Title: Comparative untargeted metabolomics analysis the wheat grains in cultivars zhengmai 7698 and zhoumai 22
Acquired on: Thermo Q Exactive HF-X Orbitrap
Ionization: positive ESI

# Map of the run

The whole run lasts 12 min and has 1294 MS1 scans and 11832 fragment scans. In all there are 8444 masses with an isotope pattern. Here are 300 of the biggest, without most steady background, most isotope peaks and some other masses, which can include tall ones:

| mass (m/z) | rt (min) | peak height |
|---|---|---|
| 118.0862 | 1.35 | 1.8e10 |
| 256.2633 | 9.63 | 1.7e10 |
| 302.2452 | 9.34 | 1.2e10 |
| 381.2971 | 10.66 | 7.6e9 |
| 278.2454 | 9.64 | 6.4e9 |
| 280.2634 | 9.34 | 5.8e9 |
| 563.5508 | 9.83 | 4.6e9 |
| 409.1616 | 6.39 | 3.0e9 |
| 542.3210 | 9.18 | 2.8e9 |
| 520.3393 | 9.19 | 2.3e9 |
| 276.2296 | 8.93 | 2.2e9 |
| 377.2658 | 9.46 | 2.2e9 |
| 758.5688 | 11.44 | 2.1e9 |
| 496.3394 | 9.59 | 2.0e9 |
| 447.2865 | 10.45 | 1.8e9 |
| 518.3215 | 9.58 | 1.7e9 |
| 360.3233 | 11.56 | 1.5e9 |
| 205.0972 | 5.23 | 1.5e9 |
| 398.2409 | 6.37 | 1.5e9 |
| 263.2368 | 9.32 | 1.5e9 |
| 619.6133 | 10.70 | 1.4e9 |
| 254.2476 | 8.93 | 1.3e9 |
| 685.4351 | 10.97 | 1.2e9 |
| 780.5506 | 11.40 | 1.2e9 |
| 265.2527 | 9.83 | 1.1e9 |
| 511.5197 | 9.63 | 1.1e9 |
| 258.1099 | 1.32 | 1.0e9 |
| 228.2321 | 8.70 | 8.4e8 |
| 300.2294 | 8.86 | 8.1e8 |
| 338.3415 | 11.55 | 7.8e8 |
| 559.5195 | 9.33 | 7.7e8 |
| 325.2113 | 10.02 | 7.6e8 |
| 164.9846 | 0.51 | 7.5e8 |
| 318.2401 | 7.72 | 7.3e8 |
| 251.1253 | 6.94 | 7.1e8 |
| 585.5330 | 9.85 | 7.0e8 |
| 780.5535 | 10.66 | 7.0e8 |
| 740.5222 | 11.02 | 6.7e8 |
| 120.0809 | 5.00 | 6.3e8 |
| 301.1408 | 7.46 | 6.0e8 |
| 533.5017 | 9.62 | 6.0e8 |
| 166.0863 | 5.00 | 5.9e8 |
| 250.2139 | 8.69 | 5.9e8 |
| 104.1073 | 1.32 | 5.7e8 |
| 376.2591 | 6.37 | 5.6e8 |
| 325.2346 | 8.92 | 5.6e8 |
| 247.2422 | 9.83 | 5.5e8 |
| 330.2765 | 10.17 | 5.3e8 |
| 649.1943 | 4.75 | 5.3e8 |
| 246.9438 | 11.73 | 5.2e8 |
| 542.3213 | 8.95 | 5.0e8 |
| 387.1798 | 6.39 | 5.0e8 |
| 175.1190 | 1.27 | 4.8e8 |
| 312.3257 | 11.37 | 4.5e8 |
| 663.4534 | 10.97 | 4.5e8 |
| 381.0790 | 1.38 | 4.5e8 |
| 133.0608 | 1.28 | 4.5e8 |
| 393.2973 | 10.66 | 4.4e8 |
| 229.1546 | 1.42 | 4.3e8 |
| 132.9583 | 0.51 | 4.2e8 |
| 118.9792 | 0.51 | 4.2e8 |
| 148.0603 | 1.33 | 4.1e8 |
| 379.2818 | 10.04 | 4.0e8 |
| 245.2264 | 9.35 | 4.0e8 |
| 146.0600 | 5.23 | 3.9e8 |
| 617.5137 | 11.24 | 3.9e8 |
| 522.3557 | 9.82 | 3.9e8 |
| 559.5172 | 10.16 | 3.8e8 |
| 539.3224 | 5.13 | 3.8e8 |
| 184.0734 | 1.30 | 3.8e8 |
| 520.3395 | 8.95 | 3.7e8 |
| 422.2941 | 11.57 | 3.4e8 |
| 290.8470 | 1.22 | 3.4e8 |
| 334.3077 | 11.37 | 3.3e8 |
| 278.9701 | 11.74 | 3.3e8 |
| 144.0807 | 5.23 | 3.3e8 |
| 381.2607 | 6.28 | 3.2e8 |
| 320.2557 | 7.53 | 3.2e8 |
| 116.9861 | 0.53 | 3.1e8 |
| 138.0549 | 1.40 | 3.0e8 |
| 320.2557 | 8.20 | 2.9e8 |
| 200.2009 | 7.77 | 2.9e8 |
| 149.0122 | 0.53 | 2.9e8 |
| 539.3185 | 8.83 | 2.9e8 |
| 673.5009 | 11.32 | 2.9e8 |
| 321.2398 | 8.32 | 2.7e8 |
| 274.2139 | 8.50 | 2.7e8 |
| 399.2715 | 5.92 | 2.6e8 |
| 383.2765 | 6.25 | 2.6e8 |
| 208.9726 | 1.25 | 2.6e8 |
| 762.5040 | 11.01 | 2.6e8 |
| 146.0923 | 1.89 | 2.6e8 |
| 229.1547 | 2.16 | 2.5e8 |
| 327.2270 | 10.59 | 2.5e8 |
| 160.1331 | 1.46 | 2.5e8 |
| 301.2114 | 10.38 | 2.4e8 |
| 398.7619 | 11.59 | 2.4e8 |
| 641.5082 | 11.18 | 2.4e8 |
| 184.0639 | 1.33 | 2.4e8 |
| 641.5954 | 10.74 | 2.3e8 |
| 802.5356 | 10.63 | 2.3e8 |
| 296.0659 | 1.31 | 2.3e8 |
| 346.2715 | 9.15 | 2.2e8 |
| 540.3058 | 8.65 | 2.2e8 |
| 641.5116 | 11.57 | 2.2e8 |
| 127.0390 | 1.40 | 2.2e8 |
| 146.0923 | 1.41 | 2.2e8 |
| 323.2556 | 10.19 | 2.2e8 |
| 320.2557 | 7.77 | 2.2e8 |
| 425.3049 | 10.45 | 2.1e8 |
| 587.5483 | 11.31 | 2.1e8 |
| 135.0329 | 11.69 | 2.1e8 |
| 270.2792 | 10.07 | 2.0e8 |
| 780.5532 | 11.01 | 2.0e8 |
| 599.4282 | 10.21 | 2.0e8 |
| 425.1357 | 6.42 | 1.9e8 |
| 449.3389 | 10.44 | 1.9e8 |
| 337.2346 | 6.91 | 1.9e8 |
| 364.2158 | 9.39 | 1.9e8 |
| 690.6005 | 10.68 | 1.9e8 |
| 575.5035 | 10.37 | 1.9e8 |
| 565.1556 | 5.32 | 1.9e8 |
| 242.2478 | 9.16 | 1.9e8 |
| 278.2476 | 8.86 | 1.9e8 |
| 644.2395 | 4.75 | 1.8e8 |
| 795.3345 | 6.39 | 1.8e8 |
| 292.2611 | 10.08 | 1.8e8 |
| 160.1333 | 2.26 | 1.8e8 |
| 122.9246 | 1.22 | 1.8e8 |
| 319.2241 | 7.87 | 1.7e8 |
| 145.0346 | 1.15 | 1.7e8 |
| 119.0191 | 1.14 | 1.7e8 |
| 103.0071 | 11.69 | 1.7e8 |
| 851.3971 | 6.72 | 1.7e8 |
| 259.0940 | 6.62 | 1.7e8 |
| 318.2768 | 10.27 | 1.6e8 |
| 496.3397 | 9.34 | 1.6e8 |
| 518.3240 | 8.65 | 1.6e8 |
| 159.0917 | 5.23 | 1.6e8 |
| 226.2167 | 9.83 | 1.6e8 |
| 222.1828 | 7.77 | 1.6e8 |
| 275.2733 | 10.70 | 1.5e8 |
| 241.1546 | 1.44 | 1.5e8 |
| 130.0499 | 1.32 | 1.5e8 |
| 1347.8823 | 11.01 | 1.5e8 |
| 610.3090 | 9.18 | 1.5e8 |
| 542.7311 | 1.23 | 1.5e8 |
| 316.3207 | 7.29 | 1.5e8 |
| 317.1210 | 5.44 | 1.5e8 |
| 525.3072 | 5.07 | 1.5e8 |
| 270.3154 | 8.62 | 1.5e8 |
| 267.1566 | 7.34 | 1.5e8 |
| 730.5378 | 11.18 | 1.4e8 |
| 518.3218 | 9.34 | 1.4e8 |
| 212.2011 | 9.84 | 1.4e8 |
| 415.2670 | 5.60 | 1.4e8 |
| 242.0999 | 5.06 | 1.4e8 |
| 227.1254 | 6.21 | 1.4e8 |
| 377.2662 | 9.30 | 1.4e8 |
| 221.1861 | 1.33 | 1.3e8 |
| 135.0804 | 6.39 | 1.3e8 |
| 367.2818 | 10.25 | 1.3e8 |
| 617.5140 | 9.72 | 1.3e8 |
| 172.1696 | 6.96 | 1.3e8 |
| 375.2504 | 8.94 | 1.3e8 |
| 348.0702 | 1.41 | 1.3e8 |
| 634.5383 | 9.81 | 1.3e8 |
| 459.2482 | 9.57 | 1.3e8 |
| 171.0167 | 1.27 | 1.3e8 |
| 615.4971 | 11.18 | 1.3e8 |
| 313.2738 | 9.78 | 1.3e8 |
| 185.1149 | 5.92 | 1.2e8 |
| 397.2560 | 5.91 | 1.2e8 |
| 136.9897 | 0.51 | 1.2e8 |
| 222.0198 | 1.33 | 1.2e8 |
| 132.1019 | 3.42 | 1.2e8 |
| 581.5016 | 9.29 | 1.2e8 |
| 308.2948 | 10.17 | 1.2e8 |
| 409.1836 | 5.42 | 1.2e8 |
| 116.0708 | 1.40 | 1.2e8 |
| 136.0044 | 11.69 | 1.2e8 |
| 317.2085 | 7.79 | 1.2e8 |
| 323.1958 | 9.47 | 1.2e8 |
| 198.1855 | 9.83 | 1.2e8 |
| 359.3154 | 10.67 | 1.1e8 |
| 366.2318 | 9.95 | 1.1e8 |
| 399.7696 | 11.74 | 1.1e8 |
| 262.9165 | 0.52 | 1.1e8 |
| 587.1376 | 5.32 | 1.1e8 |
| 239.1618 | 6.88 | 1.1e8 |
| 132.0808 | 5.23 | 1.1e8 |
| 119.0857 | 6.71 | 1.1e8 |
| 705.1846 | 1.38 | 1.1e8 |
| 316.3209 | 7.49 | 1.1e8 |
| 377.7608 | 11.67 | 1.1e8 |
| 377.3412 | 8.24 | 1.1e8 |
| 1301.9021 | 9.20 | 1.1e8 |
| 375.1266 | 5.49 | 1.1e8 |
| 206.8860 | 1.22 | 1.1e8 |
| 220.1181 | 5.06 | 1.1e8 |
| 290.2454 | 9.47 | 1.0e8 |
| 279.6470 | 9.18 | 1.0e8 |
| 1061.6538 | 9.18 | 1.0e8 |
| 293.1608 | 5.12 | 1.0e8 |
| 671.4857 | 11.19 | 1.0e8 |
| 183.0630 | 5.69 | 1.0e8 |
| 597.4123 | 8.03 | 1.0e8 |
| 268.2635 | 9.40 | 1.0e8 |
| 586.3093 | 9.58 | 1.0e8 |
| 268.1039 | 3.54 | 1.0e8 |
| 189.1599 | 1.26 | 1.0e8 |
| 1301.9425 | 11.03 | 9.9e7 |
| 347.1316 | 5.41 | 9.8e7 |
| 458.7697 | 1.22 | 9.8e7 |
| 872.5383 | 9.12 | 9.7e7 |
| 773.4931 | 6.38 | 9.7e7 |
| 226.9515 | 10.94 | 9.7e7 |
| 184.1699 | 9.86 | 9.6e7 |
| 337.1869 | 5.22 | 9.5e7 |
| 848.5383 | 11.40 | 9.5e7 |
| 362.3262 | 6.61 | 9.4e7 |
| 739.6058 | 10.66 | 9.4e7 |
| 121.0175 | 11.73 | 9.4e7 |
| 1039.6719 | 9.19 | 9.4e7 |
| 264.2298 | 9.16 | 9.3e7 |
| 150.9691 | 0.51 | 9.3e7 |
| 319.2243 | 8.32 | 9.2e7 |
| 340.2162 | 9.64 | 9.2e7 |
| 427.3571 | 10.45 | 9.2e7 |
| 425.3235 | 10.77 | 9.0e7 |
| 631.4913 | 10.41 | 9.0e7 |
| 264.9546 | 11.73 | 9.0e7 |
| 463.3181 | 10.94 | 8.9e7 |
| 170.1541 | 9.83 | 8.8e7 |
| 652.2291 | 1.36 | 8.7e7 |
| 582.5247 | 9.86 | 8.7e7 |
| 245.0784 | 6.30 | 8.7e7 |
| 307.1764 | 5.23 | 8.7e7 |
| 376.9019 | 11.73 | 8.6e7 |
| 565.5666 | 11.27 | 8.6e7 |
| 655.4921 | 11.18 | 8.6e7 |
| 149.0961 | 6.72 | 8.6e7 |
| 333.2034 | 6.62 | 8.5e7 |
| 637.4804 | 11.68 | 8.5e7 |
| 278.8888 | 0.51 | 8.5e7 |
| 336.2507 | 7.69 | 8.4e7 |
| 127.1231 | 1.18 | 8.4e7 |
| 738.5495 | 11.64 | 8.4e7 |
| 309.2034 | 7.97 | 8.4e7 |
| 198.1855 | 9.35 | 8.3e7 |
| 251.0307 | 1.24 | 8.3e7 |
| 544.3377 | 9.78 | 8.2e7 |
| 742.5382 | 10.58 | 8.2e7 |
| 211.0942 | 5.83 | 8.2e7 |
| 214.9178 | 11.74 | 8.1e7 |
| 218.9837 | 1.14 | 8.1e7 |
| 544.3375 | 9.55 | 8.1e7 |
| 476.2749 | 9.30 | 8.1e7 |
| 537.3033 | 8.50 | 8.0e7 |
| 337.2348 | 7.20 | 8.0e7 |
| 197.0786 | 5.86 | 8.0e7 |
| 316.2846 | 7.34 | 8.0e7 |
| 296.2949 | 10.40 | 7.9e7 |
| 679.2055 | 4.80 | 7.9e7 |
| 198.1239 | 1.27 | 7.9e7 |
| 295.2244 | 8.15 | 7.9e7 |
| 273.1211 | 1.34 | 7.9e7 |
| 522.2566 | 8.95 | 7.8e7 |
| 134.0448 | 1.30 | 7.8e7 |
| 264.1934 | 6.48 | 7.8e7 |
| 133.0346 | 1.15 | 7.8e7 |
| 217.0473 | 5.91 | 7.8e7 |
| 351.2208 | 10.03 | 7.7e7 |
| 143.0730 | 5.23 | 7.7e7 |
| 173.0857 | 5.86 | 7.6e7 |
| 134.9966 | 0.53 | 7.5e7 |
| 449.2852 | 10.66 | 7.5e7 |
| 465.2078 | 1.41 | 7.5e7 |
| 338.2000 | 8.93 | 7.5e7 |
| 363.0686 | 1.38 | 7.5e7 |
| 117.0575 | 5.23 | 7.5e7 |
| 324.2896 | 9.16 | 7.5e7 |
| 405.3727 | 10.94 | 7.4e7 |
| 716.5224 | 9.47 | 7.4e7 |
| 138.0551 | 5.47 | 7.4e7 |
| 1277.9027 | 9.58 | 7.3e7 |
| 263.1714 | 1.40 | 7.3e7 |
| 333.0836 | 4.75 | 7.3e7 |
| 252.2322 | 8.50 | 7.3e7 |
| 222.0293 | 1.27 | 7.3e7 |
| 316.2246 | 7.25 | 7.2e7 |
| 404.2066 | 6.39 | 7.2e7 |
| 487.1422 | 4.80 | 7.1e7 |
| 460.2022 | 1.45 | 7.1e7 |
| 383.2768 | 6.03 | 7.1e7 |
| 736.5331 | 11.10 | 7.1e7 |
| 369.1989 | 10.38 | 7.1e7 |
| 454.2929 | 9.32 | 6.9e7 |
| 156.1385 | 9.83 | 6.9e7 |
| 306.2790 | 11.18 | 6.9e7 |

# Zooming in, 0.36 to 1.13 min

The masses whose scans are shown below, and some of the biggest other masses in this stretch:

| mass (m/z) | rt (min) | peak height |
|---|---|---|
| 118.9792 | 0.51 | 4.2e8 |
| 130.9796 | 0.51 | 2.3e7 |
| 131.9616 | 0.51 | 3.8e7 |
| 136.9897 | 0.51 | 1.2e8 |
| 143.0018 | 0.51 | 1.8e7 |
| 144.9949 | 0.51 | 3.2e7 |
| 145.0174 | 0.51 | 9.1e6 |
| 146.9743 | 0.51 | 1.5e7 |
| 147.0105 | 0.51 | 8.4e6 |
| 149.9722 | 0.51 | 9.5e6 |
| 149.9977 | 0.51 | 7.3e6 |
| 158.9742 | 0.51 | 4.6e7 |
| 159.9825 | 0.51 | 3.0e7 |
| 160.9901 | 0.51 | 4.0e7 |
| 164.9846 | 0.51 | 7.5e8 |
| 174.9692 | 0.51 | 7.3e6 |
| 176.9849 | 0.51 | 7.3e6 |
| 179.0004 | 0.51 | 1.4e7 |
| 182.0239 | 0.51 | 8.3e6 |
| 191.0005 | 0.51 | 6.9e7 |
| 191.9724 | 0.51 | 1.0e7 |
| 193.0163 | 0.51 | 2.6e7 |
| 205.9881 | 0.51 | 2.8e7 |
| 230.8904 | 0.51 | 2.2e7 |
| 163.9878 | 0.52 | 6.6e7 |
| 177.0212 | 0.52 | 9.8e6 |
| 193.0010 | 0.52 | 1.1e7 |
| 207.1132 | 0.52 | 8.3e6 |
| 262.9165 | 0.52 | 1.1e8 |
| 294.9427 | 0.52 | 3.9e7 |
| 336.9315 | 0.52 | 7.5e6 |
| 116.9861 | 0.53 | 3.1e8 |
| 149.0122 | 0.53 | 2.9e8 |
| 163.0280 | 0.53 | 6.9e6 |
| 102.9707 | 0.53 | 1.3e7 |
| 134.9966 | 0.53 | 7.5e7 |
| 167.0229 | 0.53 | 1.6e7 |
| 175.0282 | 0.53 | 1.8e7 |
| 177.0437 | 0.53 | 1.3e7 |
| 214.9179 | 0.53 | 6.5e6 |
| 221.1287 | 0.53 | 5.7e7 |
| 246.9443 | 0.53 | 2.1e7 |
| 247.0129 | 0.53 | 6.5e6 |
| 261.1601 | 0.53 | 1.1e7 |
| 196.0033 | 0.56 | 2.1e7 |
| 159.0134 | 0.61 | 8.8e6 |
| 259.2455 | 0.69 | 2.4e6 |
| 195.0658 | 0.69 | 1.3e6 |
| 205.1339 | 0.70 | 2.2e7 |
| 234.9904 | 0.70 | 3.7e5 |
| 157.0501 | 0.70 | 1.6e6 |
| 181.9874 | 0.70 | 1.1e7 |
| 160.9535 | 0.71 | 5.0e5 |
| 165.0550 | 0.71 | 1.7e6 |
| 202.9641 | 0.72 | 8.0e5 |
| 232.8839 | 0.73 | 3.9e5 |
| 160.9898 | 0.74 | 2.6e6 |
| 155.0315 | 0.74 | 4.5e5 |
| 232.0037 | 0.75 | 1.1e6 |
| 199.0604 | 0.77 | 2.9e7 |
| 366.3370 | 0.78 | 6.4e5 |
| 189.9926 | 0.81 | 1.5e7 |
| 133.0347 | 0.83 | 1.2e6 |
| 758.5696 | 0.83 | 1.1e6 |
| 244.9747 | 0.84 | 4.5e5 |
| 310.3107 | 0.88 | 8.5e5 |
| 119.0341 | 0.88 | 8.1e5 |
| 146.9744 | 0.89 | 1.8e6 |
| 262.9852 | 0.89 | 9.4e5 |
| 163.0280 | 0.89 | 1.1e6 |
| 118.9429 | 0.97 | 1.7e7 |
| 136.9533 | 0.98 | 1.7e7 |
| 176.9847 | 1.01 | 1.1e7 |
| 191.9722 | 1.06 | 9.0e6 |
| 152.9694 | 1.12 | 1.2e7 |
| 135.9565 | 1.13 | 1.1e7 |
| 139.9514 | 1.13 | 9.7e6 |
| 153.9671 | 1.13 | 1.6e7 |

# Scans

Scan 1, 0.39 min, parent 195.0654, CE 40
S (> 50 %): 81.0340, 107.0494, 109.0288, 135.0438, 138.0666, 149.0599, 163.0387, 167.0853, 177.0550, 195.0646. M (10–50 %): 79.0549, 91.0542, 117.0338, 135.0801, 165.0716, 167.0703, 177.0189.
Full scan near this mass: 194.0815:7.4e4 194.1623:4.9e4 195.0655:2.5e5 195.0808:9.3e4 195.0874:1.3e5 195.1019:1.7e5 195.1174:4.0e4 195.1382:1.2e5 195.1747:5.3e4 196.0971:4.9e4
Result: The ion is C10H11O4+.
Annotated peaks:
79.0549 = C6H7+
81.0340 = C5H5O+
91.0542 = C7H7+
107.0494 = C7H7O+ loss of C3H4O3
109.0288 = C6H5O2+ loss of C4H6O2
117.0338 = C8H5O+ loss of C2H6O3
135.0438 = C8H7O2+ loss of C2H4O2
149.0599 = C9H9O2+ loss of CH2O2
163.0387 = C9H7O3+ loss of CH4O
167.0703 = C9H11O3+ loss of CO
177.0550 = C10H9O3+ loss of H2O
195.0646 = precursor

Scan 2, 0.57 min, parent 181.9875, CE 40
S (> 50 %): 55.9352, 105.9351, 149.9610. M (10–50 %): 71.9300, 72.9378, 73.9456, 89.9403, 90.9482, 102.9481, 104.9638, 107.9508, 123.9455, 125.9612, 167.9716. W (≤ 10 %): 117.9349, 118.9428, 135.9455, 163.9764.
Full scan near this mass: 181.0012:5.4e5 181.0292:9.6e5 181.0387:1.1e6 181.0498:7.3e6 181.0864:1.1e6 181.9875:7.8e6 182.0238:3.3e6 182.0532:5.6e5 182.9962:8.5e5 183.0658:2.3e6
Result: Reads as inorganic or metal-containing ion.

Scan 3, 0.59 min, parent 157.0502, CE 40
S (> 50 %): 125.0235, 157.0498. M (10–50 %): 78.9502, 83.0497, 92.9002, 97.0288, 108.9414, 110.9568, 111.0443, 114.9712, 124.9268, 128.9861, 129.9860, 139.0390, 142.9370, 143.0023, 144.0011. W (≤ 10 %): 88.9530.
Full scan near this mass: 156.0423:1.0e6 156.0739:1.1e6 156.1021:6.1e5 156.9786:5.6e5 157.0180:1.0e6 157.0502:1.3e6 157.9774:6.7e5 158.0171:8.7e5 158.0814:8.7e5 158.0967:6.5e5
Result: The ion is C7H9O4+. The spectrum may be mixed.

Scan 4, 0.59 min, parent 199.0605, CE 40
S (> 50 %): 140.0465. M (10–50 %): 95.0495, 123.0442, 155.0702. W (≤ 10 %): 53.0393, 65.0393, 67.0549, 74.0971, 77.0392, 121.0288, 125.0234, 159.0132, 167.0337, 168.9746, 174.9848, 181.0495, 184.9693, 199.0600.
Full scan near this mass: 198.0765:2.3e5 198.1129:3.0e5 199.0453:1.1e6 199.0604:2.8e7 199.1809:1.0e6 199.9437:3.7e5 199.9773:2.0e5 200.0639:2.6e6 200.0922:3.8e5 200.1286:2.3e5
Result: Level 2: Syringic acid | C9H10O5 | [M+H]+ | COc1cc(C(=O)O)cc(OC)c1O. Class: Benzenoids / Benzene and substituted derivatives.
Annotated peaks:
65.0393 = C5H5+
67.0549 = C5H7+
77.0392 = C6H5+ phenyl
95.0495 = C6H7O+
121.0288 = C7H5O2+ loss of C2H6O3
123.0442 = C7H7O2+ loss of C2H4O3
125.0234 = C6H5O3+ loss of C3H6O2
140.0465 = C7H8O3+•
155.0702 = C8H11O3+ loss of CO2
167.0337 = C8H7O4+ loss of CH4O
181.0495 = C9H9O4+ loss of H2O
199.0600 = precursor

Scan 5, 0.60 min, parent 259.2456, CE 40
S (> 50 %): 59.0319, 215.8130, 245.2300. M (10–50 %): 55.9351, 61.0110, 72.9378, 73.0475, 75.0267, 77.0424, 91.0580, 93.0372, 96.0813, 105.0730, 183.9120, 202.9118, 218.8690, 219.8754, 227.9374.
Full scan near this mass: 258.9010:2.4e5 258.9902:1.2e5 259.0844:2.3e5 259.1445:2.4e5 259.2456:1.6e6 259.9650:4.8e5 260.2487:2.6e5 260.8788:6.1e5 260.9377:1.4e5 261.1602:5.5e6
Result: No formula scored well. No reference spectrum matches. The spectrum may be mixed.

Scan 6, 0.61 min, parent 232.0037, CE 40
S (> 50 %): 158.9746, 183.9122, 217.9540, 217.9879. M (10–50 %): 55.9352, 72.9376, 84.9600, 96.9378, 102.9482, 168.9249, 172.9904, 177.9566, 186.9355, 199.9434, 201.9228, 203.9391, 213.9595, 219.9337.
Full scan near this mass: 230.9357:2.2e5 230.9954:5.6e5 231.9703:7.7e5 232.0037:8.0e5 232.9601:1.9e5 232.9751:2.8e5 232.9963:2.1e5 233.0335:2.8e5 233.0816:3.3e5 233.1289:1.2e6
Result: Reads as inorganic or metal-containing ion. The spectrum may be mixed.

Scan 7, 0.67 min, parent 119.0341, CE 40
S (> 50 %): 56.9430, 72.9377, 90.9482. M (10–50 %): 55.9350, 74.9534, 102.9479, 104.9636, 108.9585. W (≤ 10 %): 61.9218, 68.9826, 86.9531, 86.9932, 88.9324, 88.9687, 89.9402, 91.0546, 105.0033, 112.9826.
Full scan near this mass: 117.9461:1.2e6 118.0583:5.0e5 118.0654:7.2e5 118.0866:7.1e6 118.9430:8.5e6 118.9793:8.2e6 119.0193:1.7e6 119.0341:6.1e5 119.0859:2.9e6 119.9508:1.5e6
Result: Reads as inorganic or metal-containing ion. The spectrum may be mixed.

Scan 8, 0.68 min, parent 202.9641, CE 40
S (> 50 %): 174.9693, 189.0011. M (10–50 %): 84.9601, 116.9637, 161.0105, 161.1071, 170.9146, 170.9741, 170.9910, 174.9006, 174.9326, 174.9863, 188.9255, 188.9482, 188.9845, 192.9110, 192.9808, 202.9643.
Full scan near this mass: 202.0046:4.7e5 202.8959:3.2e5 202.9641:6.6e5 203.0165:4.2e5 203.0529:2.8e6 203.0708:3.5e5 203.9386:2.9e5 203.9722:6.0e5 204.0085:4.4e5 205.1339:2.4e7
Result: Reads as inorganic or metal-containing ion. The spectrum may be mixed.

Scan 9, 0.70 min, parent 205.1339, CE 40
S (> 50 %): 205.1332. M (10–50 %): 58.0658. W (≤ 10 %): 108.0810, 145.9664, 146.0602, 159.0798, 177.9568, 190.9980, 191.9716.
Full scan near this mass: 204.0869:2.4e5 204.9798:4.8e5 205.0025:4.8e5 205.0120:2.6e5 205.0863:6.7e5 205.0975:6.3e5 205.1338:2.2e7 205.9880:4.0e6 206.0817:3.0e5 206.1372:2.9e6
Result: C12H17N2O+; most likely C12H16N2O as [M+H]+. No structure assigned.
Structure candidates for C12H16N2O [M+H]+, most likely first:
N-Methylcytisine, CN1CC2CC(C1)c1cccc(=O)n1C2 (49%)
none of these (51%)
Annotated peaks:
58.0658 = C3H8N+
205.1332 = precursor

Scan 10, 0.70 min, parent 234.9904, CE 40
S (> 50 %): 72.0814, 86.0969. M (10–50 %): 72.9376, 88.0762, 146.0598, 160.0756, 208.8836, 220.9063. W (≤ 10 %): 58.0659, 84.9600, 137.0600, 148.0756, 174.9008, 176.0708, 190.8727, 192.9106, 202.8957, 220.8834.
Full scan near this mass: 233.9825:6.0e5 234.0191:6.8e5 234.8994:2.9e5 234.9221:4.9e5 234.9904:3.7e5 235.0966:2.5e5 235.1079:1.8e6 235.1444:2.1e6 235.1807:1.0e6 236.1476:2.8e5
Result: No formula scored well. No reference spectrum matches. The spectrum may be mixed.

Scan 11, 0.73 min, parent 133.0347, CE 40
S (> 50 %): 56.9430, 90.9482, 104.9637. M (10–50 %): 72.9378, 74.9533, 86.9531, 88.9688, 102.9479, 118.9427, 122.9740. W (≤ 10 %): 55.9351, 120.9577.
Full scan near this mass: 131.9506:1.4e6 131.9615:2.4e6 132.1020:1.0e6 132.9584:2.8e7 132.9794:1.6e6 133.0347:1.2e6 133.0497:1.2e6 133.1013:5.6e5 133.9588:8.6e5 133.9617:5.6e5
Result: Reads as inorganic or metal-containing ion. The spectrum may be mixed.

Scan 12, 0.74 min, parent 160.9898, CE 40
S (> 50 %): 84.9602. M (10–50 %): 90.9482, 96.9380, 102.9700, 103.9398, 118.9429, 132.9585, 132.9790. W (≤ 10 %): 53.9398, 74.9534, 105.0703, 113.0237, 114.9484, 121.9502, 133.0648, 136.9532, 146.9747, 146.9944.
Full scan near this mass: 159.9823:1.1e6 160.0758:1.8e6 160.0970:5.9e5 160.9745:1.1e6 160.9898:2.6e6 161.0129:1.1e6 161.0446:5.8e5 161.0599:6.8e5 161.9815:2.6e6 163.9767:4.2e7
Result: Reads as inorganic or metal-containing ion. The spectrum may be mixed.

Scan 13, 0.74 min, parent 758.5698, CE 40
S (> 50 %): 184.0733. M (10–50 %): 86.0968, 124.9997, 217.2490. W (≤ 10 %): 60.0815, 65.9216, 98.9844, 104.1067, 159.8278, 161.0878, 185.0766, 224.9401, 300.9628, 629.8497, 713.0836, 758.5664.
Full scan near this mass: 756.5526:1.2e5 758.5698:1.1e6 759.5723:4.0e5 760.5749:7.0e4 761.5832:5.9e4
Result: PC 34:2, C42H80NO8P, [M+H]+; phosphatidylcholine by its class-specific fragments.
Annotated peaks:
60.0815 = C3H10N+
86.0968 = C5H12N+
124.9997 = C2H6O4P+
184.0733 = C5H15NO4P+
758.5664 = precursor

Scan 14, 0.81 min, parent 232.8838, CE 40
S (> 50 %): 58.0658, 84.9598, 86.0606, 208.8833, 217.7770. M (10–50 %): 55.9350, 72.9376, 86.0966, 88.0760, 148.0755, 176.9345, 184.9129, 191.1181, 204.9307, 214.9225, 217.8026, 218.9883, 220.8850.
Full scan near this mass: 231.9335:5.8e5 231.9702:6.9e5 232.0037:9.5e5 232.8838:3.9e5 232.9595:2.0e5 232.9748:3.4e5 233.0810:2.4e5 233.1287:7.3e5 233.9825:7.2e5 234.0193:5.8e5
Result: Reads as inorganic or metal-containing ion. The spectrum may be mixed.

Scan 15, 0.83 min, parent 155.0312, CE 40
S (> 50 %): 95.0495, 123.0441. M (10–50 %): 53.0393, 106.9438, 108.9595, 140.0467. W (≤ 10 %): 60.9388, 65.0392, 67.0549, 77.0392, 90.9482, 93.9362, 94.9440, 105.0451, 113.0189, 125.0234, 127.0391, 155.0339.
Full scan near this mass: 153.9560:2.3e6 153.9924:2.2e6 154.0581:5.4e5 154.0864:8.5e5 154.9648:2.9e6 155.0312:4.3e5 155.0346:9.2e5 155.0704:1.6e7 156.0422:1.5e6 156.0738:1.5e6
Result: Fragments with one fitting formula: 53.0393 C4H5+. No formula scored well. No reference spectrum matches. The spectrum may be mixed.

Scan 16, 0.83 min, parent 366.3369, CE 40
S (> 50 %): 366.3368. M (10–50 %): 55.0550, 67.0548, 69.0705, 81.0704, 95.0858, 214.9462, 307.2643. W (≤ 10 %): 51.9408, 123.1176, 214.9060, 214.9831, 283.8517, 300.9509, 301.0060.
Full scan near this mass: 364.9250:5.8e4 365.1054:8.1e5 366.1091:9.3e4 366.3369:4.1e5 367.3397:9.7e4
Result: The ion is C23H44NO2+.
Annotated peaks:
55.0550 = C4H7+
67.0548 = C5H7+
69.0705 = C5H9+
81.0704 = C6H9+
95.0858 = C7H11+
123.1176 = C9H15+
307.2643 = C20H35O2+ loss of C3H9N
366.3368 = precursor

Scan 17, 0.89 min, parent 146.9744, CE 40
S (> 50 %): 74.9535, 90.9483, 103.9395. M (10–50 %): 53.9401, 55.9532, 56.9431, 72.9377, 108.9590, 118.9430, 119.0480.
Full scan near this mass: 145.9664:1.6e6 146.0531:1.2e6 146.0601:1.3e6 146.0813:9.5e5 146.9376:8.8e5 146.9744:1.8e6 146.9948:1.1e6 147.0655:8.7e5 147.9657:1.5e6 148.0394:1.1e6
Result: Reads as inorganic or metal-containing ion. The spectrum may be mixed.

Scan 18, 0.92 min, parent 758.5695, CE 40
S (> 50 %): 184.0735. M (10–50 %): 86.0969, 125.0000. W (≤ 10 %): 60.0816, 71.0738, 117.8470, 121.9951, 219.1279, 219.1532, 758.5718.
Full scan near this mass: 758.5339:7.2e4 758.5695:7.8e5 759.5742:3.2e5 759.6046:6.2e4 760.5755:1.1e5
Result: phosphatidylcholine; PC 34:2; C42H80NO8P; [M+H]+.
Annotated peaks:
86.0969 = C5H12N+
125.0000 = C2H6O4P+
184.0735 = C5H15NO4P+
758.5718 = precursor

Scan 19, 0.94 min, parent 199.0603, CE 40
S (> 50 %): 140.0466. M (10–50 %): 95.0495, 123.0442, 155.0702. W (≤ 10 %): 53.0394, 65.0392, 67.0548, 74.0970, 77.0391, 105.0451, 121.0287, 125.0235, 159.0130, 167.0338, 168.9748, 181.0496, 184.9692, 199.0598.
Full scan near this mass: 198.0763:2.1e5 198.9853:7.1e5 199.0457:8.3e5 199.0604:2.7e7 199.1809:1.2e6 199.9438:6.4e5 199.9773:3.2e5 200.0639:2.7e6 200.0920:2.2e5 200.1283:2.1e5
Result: Neutral formula C9H10O5 ([M+H]+); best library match Syringic acid, SMILES COc1cc(C(=O)O)cc(OC)c1O. Compound class: Benzene and substituted derivatives.
Annotated peaks:
65.0392 = C5H5+
67.0548 = C5H7+
77.0391 = C6H5+ phenyl
95.0495 = C6H7O+
121.0287 = C7H5O2+ loss of C2H6O3
123.0442 = C7H7O2+ loss of C2H4O3
125.0235 = C6H5O3+ loss of C3H6O2
140.0466 = C7H8O3+•
155.0702 = C8H11O3+ loss of CO2
167.0338 = C8H7O4+ loss of CH4O
181.0496 = C9H9O4+ loss of H2O
199.0598 = precursor

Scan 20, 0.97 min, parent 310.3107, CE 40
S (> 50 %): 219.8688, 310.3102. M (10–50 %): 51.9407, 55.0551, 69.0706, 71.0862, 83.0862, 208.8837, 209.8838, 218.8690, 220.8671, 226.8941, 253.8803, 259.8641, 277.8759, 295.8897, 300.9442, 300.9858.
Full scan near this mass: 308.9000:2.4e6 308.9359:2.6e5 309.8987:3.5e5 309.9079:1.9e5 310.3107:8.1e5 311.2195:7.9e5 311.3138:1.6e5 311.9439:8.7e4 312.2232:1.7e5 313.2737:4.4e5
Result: Ion formula probably C20H40NO+. Possibly formed in the source. Much of the strong signal is not assigned to this ion.

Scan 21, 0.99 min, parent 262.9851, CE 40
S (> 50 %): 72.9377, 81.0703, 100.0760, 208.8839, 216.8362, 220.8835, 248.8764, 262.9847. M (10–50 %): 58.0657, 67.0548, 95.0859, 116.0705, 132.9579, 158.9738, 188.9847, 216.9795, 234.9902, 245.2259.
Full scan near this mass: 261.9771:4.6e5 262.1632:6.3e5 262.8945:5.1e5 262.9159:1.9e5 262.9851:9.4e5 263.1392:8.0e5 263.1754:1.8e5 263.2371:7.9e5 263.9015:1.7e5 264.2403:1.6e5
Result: Precursor loses CO to 234.9902, CH2O2 to 216.9795, C2H2O3 to 188.9847. Fragments with one fitting formula: 58.0657 C3H8N+. No formula scored well. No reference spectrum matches. The spectrum may be mixed.

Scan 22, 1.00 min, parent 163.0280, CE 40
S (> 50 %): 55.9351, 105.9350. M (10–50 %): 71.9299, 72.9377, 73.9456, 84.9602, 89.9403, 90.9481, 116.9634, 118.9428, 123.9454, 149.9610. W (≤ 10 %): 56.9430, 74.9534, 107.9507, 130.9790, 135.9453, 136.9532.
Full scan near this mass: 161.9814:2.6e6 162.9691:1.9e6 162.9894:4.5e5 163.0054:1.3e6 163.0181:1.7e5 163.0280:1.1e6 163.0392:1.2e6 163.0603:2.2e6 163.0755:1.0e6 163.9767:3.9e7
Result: Reads as inorganic or metal-containing ion. The spectrum may be mixed.

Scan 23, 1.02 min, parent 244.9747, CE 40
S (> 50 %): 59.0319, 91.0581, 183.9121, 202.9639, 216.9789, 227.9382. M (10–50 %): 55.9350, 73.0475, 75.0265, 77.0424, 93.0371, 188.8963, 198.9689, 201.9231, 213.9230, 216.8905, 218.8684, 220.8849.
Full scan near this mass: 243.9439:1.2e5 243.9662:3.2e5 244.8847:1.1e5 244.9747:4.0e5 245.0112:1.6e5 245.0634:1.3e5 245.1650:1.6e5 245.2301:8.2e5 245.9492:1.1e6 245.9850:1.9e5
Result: Reads as inorganic or metal-containing ion. The spectrum may be mixed.

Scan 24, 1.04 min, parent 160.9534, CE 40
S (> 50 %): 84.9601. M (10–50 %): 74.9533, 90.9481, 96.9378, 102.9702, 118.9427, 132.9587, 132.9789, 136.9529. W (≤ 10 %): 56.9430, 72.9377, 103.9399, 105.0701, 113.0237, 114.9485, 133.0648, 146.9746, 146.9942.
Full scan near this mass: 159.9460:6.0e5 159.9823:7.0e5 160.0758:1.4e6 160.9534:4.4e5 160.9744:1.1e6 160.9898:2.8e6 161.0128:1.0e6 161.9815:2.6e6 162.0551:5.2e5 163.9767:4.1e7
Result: Reads as inorganic or metal-containing ion. The spectrum may be mixed.

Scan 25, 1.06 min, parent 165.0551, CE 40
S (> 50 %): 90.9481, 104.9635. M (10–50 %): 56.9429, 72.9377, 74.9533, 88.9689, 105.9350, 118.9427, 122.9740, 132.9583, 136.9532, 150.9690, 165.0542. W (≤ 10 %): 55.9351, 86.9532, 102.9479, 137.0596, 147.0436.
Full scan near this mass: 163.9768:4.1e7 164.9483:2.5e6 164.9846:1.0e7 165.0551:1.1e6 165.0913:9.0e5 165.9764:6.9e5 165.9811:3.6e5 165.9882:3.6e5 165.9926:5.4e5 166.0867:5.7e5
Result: Reads as inorganic or metal-containing ion. The spectrum may be mixed.

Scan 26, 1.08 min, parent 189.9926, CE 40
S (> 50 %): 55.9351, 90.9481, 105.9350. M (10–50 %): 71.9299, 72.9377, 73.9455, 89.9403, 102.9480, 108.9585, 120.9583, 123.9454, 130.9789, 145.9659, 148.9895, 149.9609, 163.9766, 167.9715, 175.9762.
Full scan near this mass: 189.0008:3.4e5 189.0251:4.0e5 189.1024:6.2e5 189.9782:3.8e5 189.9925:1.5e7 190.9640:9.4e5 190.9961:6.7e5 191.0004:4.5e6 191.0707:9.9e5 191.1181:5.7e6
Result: Reads as inorganic or metal-containing ion.

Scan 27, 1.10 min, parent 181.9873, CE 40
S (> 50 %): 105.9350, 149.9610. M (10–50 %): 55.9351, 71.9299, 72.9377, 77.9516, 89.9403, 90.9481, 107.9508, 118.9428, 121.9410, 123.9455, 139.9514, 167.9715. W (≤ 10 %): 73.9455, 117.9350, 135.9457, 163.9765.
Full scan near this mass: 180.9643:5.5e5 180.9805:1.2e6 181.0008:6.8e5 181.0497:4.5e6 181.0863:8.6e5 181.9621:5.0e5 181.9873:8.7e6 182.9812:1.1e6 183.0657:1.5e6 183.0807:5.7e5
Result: Reads as inorganic or metal-containing ion.

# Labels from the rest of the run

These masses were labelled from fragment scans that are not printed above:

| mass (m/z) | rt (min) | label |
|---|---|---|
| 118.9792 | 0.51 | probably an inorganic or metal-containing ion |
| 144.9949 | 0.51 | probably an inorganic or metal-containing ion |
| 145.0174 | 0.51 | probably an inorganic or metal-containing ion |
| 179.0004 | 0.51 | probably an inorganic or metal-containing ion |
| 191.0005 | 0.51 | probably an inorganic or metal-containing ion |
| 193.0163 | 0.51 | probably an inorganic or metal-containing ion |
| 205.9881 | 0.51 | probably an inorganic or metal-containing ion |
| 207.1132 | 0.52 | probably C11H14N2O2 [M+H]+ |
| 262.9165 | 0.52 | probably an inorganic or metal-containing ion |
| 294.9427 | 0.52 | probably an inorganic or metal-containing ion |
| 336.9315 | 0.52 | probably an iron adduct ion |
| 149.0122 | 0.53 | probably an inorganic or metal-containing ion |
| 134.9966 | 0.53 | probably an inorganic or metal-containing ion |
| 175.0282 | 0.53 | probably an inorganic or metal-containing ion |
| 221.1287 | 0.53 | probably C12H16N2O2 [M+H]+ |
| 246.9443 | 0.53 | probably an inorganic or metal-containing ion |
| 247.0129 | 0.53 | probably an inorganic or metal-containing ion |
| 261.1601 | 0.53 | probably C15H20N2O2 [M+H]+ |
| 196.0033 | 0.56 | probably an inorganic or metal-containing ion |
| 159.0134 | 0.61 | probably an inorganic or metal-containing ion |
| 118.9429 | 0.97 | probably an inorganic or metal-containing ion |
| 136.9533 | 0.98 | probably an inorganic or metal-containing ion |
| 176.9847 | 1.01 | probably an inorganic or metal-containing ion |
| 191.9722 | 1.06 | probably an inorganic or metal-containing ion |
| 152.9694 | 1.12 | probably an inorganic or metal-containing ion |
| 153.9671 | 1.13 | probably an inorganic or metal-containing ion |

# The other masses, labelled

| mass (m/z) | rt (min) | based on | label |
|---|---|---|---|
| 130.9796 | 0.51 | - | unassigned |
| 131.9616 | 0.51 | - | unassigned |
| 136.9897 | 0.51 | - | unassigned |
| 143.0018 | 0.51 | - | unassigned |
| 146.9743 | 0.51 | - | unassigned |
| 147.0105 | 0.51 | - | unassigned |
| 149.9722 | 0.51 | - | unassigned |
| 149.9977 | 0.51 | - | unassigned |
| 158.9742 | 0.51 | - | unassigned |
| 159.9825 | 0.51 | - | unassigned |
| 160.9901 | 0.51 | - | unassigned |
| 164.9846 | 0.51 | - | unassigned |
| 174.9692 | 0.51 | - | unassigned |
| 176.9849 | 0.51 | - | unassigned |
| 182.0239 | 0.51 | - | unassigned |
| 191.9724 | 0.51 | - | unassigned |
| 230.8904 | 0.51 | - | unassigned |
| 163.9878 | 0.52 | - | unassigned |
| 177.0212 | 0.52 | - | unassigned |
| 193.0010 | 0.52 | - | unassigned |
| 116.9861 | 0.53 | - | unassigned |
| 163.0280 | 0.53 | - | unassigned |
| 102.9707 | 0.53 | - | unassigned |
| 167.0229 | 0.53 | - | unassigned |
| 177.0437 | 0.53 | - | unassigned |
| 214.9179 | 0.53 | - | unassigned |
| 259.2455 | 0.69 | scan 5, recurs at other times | unassigned (perhaps background, or a peak's tail) |
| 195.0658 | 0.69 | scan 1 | C10H11O4+ |
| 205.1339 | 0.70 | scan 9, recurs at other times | probably C12H16N2O [M+H]+ (perhaps background, or a peak's tail) |
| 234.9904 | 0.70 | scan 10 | unassigned |
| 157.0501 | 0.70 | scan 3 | probably C7H9O4+ (the spectrum may be mixed) |
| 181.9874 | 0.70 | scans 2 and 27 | probably an inorganic or metal-containing ion |
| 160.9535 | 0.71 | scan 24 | probably an inorganic or metal-containing ion |
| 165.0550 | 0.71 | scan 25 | probably an inorganic or metal-containing ion |
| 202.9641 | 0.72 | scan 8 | probably an inorganic or metal-containing ion |
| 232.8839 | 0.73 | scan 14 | probably an inorganic or metal-containing ion |
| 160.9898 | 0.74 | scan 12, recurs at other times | probably an inorganic or metal-containing ion (perhaps background, or a peak's tail) |
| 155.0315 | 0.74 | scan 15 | unassigned |
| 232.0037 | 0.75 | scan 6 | probably an inorganic or metal-containing ion |
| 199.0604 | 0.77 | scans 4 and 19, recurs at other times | putatively Syringic acid, C9H10O5 [M+H]+ (perhaps background, or a peak's tail) |
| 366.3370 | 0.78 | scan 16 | C23H44NO2+ |
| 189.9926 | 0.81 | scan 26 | probably an inorganic or metal-containing ion |
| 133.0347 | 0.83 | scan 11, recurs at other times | probably an inorganic or metal-containing ion (perhaps background, or a peak's tail) |
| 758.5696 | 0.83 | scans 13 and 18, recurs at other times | PC 34:2, C42H80NO8P [M+H]+ (perhaps background, or a peak's tail) |
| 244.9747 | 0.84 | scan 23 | probably an inorganic or metal-containing ion |
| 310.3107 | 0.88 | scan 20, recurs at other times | tentatively C20H40NO+ (the spectrum may be mixed) (perhaps background, or a peak's tail) |
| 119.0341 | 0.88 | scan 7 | probably an inorganic or metal-containing ion |
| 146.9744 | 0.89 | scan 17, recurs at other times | probably an inorganic or metal-containing ion (perhaps background, or a peak's tail) |
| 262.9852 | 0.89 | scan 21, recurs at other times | unassigned (perhaps background, or a peak's tail) |
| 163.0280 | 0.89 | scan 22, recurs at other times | probably an inorganic or metal-containing ion (perhaps background, or a peak's tail) |
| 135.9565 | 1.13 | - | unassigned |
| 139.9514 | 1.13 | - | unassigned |